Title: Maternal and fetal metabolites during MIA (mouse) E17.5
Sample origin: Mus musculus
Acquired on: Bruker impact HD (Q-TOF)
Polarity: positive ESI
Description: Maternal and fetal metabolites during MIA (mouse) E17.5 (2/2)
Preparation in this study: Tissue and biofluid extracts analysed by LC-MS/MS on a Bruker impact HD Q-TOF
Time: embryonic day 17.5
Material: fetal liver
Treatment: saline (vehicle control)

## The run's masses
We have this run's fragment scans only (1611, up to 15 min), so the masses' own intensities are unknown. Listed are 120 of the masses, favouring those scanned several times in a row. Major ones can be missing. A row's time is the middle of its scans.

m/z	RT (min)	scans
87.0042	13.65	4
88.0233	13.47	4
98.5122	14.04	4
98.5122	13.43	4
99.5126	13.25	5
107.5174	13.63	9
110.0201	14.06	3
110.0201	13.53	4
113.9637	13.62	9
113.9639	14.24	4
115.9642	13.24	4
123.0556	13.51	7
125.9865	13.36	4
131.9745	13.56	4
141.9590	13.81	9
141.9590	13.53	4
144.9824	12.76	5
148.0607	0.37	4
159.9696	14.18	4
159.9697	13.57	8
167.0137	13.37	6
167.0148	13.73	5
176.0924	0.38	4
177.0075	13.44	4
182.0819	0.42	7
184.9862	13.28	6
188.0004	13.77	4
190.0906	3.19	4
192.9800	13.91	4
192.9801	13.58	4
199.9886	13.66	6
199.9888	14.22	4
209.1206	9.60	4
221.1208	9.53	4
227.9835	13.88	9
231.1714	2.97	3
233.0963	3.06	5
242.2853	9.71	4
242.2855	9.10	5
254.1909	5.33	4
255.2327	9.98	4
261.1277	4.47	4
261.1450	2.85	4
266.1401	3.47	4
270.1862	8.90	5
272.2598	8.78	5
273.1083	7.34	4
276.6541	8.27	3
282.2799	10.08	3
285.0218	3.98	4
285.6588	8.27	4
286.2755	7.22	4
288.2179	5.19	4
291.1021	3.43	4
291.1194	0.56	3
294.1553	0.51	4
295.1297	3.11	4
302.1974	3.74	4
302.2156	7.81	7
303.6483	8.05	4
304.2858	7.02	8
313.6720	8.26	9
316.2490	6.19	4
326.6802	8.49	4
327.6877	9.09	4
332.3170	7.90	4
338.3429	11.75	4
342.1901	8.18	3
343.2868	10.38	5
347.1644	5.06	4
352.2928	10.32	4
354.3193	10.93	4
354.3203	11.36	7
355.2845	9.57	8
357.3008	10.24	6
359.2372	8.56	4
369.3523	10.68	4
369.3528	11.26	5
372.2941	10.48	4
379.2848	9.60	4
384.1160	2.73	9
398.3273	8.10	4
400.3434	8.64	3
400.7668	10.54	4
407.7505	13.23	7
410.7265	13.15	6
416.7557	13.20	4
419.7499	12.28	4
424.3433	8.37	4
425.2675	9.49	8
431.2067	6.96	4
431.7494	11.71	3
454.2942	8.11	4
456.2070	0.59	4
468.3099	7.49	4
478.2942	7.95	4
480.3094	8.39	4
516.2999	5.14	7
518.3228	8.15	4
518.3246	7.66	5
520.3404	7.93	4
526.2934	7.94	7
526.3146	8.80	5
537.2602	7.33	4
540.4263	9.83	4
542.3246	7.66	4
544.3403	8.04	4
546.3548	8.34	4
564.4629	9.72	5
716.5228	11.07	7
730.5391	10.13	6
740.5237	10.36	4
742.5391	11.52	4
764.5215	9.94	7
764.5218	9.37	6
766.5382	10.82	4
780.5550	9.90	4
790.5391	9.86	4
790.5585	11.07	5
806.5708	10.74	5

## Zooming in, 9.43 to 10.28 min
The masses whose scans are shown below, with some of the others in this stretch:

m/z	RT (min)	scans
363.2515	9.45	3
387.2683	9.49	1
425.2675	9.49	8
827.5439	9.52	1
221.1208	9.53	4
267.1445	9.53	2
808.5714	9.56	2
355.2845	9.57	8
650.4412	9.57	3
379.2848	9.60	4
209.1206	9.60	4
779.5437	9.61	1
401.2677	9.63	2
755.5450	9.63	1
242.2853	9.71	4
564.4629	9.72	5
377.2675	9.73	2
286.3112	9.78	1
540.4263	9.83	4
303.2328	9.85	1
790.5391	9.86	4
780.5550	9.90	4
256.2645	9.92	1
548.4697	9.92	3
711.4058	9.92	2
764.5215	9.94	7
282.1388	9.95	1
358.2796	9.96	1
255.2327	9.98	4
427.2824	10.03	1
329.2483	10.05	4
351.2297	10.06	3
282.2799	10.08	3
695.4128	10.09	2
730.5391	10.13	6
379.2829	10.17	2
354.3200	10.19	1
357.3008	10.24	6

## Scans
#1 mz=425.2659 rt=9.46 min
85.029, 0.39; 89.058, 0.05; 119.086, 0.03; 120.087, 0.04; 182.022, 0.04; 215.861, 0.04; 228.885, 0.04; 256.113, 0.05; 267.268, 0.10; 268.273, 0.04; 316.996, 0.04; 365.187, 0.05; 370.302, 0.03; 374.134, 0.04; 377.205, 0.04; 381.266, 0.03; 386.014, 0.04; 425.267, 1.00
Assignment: The ion is C25H38NaO4+. This ion alone may not settle the call. Estimated probability 0.93.
Assigned peaks:
  425.267 C25H38NaO4+ (precursor)
  267.268 C18H35O+ loss of C7H3NaO3
  119.086 C9H11+
  85.029 C4H5O2+

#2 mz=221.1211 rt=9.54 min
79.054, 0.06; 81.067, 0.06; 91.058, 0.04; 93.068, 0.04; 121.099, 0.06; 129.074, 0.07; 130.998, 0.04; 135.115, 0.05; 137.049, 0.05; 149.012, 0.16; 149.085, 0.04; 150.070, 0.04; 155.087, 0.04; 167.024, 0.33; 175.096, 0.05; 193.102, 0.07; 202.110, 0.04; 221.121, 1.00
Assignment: By mass alone: 155.087 C12H11+.

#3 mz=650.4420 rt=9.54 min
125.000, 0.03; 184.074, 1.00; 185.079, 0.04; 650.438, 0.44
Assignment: The ion is C33H65NO9P+. Estimated probability 1.00. Class: Glycerophospholipids.
Assigned peaks:
  650.438 C33H65NO9P+ (precursor)
  184.074 C5H15NO4P+

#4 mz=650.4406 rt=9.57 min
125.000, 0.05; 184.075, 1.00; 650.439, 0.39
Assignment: The ion is C33H65NO9P+. Estimated probability 1.00. Class: Glycerophospholipids.
Assigned peaks:
  650.439 C33H65NO9P+ (precursor)
  125.000 C2H6O4P+

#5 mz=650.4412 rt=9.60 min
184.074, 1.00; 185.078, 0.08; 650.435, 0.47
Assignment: The ion is C33H65NO9P+. Estimated probability 1.00. Class: Glycerophospholipids.

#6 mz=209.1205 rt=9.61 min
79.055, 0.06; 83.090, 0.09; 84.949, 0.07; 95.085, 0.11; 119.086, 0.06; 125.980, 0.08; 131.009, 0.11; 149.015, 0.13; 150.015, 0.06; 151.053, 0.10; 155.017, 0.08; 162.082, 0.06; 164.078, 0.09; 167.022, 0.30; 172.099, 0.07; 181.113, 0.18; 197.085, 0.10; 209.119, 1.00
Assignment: Unassigned.

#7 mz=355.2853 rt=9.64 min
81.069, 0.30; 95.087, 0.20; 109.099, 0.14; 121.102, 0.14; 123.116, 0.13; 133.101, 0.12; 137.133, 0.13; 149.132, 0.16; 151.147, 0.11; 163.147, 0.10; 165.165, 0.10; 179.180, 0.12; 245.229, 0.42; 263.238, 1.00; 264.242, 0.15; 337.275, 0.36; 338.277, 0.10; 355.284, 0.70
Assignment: Ion C21H39O4+, likely [M+H]+ of C21H38O4; structure open. Estimated probability 0.96. Class: Fatty Acyls.
Assigned peaks:
  355.284 C21H39O4+ (precursor)
  337.275 C21H37O3+ loss of H2O
  263.238 C18H31O+ loss of C3H8O3
  179.180 C13H23+ loss of C8H16O4
  165.165 C12H21+ loss of C9H18O4
  163.147 C12H19+ loss of C9H20O4
  151.147 C11H19+
  149.132 C11H17+
  137.133 C10H17+
  133.101 C10H13+
  123.116 C9H15+
  121.102 C9H13+
  95.087 C7H11+
  81.069 C6H9+

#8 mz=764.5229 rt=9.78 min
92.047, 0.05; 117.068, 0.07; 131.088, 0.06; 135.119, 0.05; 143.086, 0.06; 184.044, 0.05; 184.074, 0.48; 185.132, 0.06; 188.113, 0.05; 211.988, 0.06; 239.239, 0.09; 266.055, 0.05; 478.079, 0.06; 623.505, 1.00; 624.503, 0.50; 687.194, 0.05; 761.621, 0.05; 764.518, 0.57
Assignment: The ion is C43H75NO8P+. Estimated probability 0.98. Class: Glycerophospholipids.
Assigned peaks:
  764.518 C43H75NO8P+ (precursor)
  623.505 C41H67O4+ loss of C2H8NO4P
  185.132 C14H17+
  184.074 C5H15NO4P+
  143.086 C11H11+

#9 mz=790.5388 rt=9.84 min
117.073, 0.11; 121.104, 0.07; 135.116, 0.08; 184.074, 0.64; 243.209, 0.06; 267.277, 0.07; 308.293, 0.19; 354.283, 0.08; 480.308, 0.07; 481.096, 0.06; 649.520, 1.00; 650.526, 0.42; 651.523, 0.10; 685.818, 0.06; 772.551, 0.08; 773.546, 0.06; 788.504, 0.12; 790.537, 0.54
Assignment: The ion is C45H77NO8P+. Estimated probability 0.99. Class: Glycerophospholipids.
Assigned peaks:
  790.537 C45H77NO8P+ (precursor)
  649.520 C43H69O4+ loss of C2H8NO4P
  308.293 C20H38NO+
  243.209 C18H27+
  135.116 C10H15+

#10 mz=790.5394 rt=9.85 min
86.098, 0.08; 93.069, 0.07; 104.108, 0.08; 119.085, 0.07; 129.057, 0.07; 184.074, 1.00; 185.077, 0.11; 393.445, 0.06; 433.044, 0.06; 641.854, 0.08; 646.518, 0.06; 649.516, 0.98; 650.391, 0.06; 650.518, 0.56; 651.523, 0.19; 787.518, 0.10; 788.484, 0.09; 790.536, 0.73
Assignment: The ion is C45H77NO8P+. Estimated probability 1.00. Class: Glycerophospholipids.
Assigned peaks:
  790.536 C45H77NO8P+ (precursor)
  393.445 C28H57+
  184.074 C5H15NO4P+
  119.085 C9H11+
  104.108 C5H14NO+
  93.069 C7H9+
  86.098 C5H12N+

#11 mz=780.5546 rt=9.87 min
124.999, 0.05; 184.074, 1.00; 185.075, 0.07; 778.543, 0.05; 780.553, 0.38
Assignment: Lipid: PC 36:5 (C44H78NO8P, [M+H]+). Only the total of carbons and double bonds is known.
Assigned peaks:
  780.553 C44H79NO8P+ (precursor)
  184.074 C5H15NO4P+
  124.999 C2H6O4P+

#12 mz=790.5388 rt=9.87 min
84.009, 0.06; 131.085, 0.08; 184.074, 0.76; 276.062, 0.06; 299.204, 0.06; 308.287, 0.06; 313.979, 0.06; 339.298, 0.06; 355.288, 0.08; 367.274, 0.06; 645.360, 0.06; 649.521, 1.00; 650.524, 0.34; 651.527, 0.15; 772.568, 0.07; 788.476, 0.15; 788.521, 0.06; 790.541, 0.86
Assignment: The ion is C45H77NO8P+. Estimated probability 0.96. Class: Glycerophospholipids.
Assigned peaks:
  790.541 C45H77NO8P+ (precursor)
  649.521 C43H69O4+ loss of C2H8NO4P
  276.062 C10H15NO6P+
  184.074 C5H15NO4P+
  131.085 C10H11+
  84.009 C3H2NO2+

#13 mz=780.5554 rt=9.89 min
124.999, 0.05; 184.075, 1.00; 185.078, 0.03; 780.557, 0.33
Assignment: [M+H]+ of PC 36:5, C44H78NO8P (rule-based lipid annotation). Sum composition; the individual chains are not resolved.
Assigned peaks:
  780.557 C44H79NO8P+ (precursor)
  124.999 C2H6O4P+

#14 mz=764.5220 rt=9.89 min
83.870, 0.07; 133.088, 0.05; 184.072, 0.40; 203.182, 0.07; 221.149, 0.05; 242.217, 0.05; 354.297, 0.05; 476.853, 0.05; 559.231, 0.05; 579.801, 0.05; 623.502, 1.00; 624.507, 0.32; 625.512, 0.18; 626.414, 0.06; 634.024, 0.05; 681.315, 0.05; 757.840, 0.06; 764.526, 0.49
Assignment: The ion is C43H75NO8P+. Estimated probability 0.97. Class: Glycerophospholipids.
Assigned peaks:
  764.526 C43H75NO8P+ (precursor)
  626.414 C34H61NO7P+ loss of C9H14O
  623.502 C41H67O4+ loss of C2H8NO4P
  184.072 C5H15NO4P+

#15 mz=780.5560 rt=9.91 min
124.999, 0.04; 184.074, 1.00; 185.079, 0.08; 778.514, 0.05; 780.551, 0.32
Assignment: Level 3: PC 36:5 | C44H78NO8P | [M+H]+. Only the total of carbons and double bonds is known.
Assigned peaks:
  780.551 C44H79NO8P+ (precursor)
  184.074 C5H15NO4P+
  124.999 C2H6O4P+

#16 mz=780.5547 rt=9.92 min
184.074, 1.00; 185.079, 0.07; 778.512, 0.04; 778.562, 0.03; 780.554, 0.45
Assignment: phosphatidylcholine; PC 36:5; C44H78NO8P; [M+H]+. Only the total of carbons and double bonds is known.

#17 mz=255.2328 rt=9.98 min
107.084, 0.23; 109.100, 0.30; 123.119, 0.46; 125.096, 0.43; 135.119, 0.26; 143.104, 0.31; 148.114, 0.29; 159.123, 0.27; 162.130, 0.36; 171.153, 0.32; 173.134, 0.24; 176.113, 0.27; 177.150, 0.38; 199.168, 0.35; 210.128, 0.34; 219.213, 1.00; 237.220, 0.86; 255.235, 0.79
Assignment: The ion is C16H31O2+.

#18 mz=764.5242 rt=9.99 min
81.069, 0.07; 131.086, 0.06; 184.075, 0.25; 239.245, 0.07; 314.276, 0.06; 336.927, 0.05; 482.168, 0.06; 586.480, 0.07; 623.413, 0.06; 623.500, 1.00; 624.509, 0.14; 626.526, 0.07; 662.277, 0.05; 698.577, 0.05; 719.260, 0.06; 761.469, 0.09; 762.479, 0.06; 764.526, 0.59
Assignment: The ion is C43H75NO8P+.

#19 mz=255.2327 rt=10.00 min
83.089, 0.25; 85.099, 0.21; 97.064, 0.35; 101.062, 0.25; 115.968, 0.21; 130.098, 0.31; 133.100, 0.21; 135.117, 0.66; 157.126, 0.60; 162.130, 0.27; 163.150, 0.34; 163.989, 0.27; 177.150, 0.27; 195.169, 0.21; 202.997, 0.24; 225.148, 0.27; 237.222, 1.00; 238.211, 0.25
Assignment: Probably FA 16:1, C16H30O2, as [M+H]+.

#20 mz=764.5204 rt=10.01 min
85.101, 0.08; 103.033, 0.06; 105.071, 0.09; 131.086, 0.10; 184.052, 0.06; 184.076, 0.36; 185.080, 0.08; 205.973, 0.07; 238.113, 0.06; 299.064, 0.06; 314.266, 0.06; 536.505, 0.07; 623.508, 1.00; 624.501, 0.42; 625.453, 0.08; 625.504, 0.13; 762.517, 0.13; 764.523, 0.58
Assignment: Ion formula probably C43H75NO8P+. Estimated probability 0.75. Class: Glycerophospholipids.
Assigned peaks:
  764.523 C43H75NO8P+ (precursor)
  623.508 C41H67O4+ loss of C2H8NO4P
  536.505 C34H66NO3+
  184.076 C12H10NO+
  131.086 C10H11+
  85.101 C6H13+

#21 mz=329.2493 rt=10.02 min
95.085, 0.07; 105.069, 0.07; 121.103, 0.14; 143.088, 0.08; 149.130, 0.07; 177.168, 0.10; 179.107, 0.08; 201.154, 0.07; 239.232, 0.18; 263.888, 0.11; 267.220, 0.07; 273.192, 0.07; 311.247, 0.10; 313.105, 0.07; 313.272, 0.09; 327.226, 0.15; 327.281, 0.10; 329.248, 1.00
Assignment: Ion formula probably C22H33O2+. A better scan would help confirm this.

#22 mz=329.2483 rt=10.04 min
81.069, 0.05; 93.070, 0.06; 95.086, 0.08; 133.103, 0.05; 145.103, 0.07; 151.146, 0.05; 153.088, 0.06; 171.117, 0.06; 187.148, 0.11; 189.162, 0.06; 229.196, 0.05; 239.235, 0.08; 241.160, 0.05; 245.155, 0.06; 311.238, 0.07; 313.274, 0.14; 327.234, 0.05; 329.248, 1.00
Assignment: The ion is C22H33O2+. Estimated probability 1.00.
Assigned peaks:
  329.248 C22H33O2+ (precursor)
  311.238 C22H31O+ loss of H2O
  245.155 C16H21O2+ loss of C6H12
  241.160 C17H21O+ loss of C5H12O
  229.196 C17H25+ loss of C5H8O2
  187.148 C14H19+ loss of C8H14O2
  171.117 C13H15+ loss of C9H18O2
  95.086 C7H11+
  93.070 C7H9+
  81.069 C6H9+

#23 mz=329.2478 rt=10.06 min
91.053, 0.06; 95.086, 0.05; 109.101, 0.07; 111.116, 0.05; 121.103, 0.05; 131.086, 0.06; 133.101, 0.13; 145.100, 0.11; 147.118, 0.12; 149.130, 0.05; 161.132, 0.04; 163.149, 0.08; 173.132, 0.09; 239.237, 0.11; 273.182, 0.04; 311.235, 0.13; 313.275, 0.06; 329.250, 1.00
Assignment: The ion is C22H33O2+. Estimated probability 1.00.
Assigned peaks:
  329.250 C22H33O2+ (precursor)
  311.235 C22H31O+ loss of H2O
  173.132 C13H17+ loss of C9H16O2
  163.149 C12H19+ loss of C10H14O2
  161.132 C12H17+ loss of C10H16O2
  147.118 C11H15+ loss of C11H18O2
  145.100 C11H13+ loss of C11H20O2
  133.101 C10H13+ loss of C12H20O2
  131.086 C10H11+ loss of C12H22O2
  111.116 C8H15+
  109.101 C8H13+
  95.086 C7H11+
  91.053 C7H7+

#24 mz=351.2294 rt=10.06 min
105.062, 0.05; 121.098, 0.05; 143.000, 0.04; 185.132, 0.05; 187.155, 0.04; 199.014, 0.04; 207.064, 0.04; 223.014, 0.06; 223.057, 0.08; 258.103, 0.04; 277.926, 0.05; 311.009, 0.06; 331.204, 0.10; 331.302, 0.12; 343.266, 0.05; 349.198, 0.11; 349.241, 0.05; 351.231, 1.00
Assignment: The ion is C22H32NaO2+. This ion alone may not settle the call.

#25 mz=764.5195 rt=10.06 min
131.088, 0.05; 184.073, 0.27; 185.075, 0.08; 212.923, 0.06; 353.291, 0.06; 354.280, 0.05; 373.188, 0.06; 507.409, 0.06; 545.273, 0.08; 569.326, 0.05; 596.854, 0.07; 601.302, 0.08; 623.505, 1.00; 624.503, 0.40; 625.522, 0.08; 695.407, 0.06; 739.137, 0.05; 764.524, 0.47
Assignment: Ion formula probably C43H75NO8P+. Estimated probability 0.83. Class: Glycerophospholipids.
Assigned peaks:
  764.524 C43H75NO8P+ (precursor)
  625.522 C41H69O4+ loss of C2H6NO4P
  623.505 C41H67O4+ loss of C2H8NO4P
  569.326 C30H50O8P+ loss of C13H25N
  184.073 C5H15NO4P+

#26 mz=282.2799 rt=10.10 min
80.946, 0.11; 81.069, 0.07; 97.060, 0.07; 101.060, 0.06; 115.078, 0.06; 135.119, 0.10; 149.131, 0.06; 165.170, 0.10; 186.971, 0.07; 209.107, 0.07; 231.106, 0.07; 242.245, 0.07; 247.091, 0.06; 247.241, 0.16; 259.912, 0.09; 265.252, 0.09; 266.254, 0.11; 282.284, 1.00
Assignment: Not annotated.

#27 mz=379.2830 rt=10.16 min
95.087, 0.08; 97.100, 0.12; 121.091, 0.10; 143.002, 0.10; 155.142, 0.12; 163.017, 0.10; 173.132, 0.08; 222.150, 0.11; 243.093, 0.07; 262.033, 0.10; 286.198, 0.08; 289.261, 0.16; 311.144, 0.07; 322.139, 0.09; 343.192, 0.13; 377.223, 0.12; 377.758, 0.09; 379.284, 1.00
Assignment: Ion formula probably C21H40NaO4+. This ion alone may not settle the call.

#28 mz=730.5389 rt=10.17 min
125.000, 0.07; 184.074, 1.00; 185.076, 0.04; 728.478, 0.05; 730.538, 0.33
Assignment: Ion C40H77NO8P+, likely [M+H]+ of C40H76NO8P; structure open. Estimated probability 0.81. Class: Glycerophospholipids.
Assigned peaks:
  730.538 C40H77NO8P+ (precursor)
  125.000 C2H6O4P+

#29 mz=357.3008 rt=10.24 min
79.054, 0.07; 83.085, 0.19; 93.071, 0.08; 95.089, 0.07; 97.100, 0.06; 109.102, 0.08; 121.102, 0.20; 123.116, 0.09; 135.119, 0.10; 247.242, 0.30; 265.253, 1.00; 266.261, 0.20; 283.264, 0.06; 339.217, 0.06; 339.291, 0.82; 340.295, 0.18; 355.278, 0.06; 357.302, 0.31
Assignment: Tentative: MG 18:1 (C21H40O4, [M+H]+). Class: monoacylglycerol.
Assigned peaks:
  357.302 C21H41O4+ (precursor)
  339.291 C21H39O3+ loss of H2O
  283.264 C18H35O2+ loss of C3H6O2
  265.253 C18H33O+ loss of C3H8O3
  247.242 C18H31+
  123.116 C9H15+
  121.102 C9H13+
  109.102 C8H13+
  97.100 C7H13+
  93.071 C7H9+
  83.085 C6H11+
  79.054 C6H7+

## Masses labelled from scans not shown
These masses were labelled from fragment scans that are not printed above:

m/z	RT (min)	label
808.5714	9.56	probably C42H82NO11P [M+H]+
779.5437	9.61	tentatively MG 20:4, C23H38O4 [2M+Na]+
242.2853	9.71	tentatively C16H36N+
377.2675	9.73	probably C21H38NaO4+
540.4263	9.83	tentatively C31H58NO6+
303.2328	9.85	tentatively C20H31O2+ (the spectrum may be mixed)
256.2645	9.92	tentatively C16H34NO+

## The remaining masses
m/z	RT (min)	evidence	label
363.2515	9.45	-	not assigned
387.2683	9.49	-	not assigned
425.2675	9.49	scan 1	probably C25H38NaO4+
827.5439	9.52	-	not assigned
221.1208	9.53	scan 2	not assigned
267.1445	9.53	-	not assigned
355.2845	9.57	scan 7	probably C21H38O4 [M+H]+
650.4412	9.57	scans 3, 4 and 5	C33H65NO9P+
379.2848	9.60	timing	probably [M+H]+ of the molecule that gives 779.5437 (tentatively MG 20:4)
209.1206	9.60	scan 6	not assigned
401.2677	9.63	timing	probably [M+Na]+ of the molecule that gives 779.5437 (tentatively MG 20:4)
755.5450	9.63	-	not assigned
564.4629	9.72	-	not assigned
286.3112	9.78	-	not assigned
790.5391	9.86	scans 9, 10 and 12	C45H77NO8P+
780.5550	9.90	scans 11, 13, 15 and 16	PC 36:5, C44H78NO8P [M+H]+
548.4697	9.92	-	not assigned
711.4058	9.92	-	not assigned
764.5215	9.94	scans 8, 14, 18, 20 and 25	C43H75NO8P+
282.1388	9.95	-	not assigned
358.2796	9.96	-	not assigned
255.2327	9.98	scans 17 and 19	likely FA 16:1, C16H30O2 [M+H]+
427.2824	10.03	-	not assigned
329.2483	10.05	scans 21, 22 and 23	tentatively C22H33O2+
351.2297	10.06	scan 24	probably C22H32NaO2+
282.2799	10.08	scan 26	not assigned
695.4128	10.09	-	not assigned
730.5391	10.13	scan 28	probably C40H76NO8P [M+H]+
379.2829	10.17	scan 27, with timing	probably [M+Na]+ of the molecule that gives 357.3008 (tentatively MG 18:1 or an isomer)
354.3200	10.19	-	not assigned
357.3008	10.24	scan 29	tentatively MG 18:1 or an isomer, C21H40O4 [M+H]+

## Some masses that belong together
- At 9.61 min, 3 masses probably come from one molecule, tentatively MG 20:4 (C23H38O4): 779.5437 [2M+Na]+, 379.2848 [M+H]+ and 401.2677 [M+Na]+.
- At 10.24 min, 2 masses probably come from one molecule, tentatively MG 18:1 or an isomer (C21H40O4): 357.3008 [M+H]+ and 379.2829 [M+Na]+.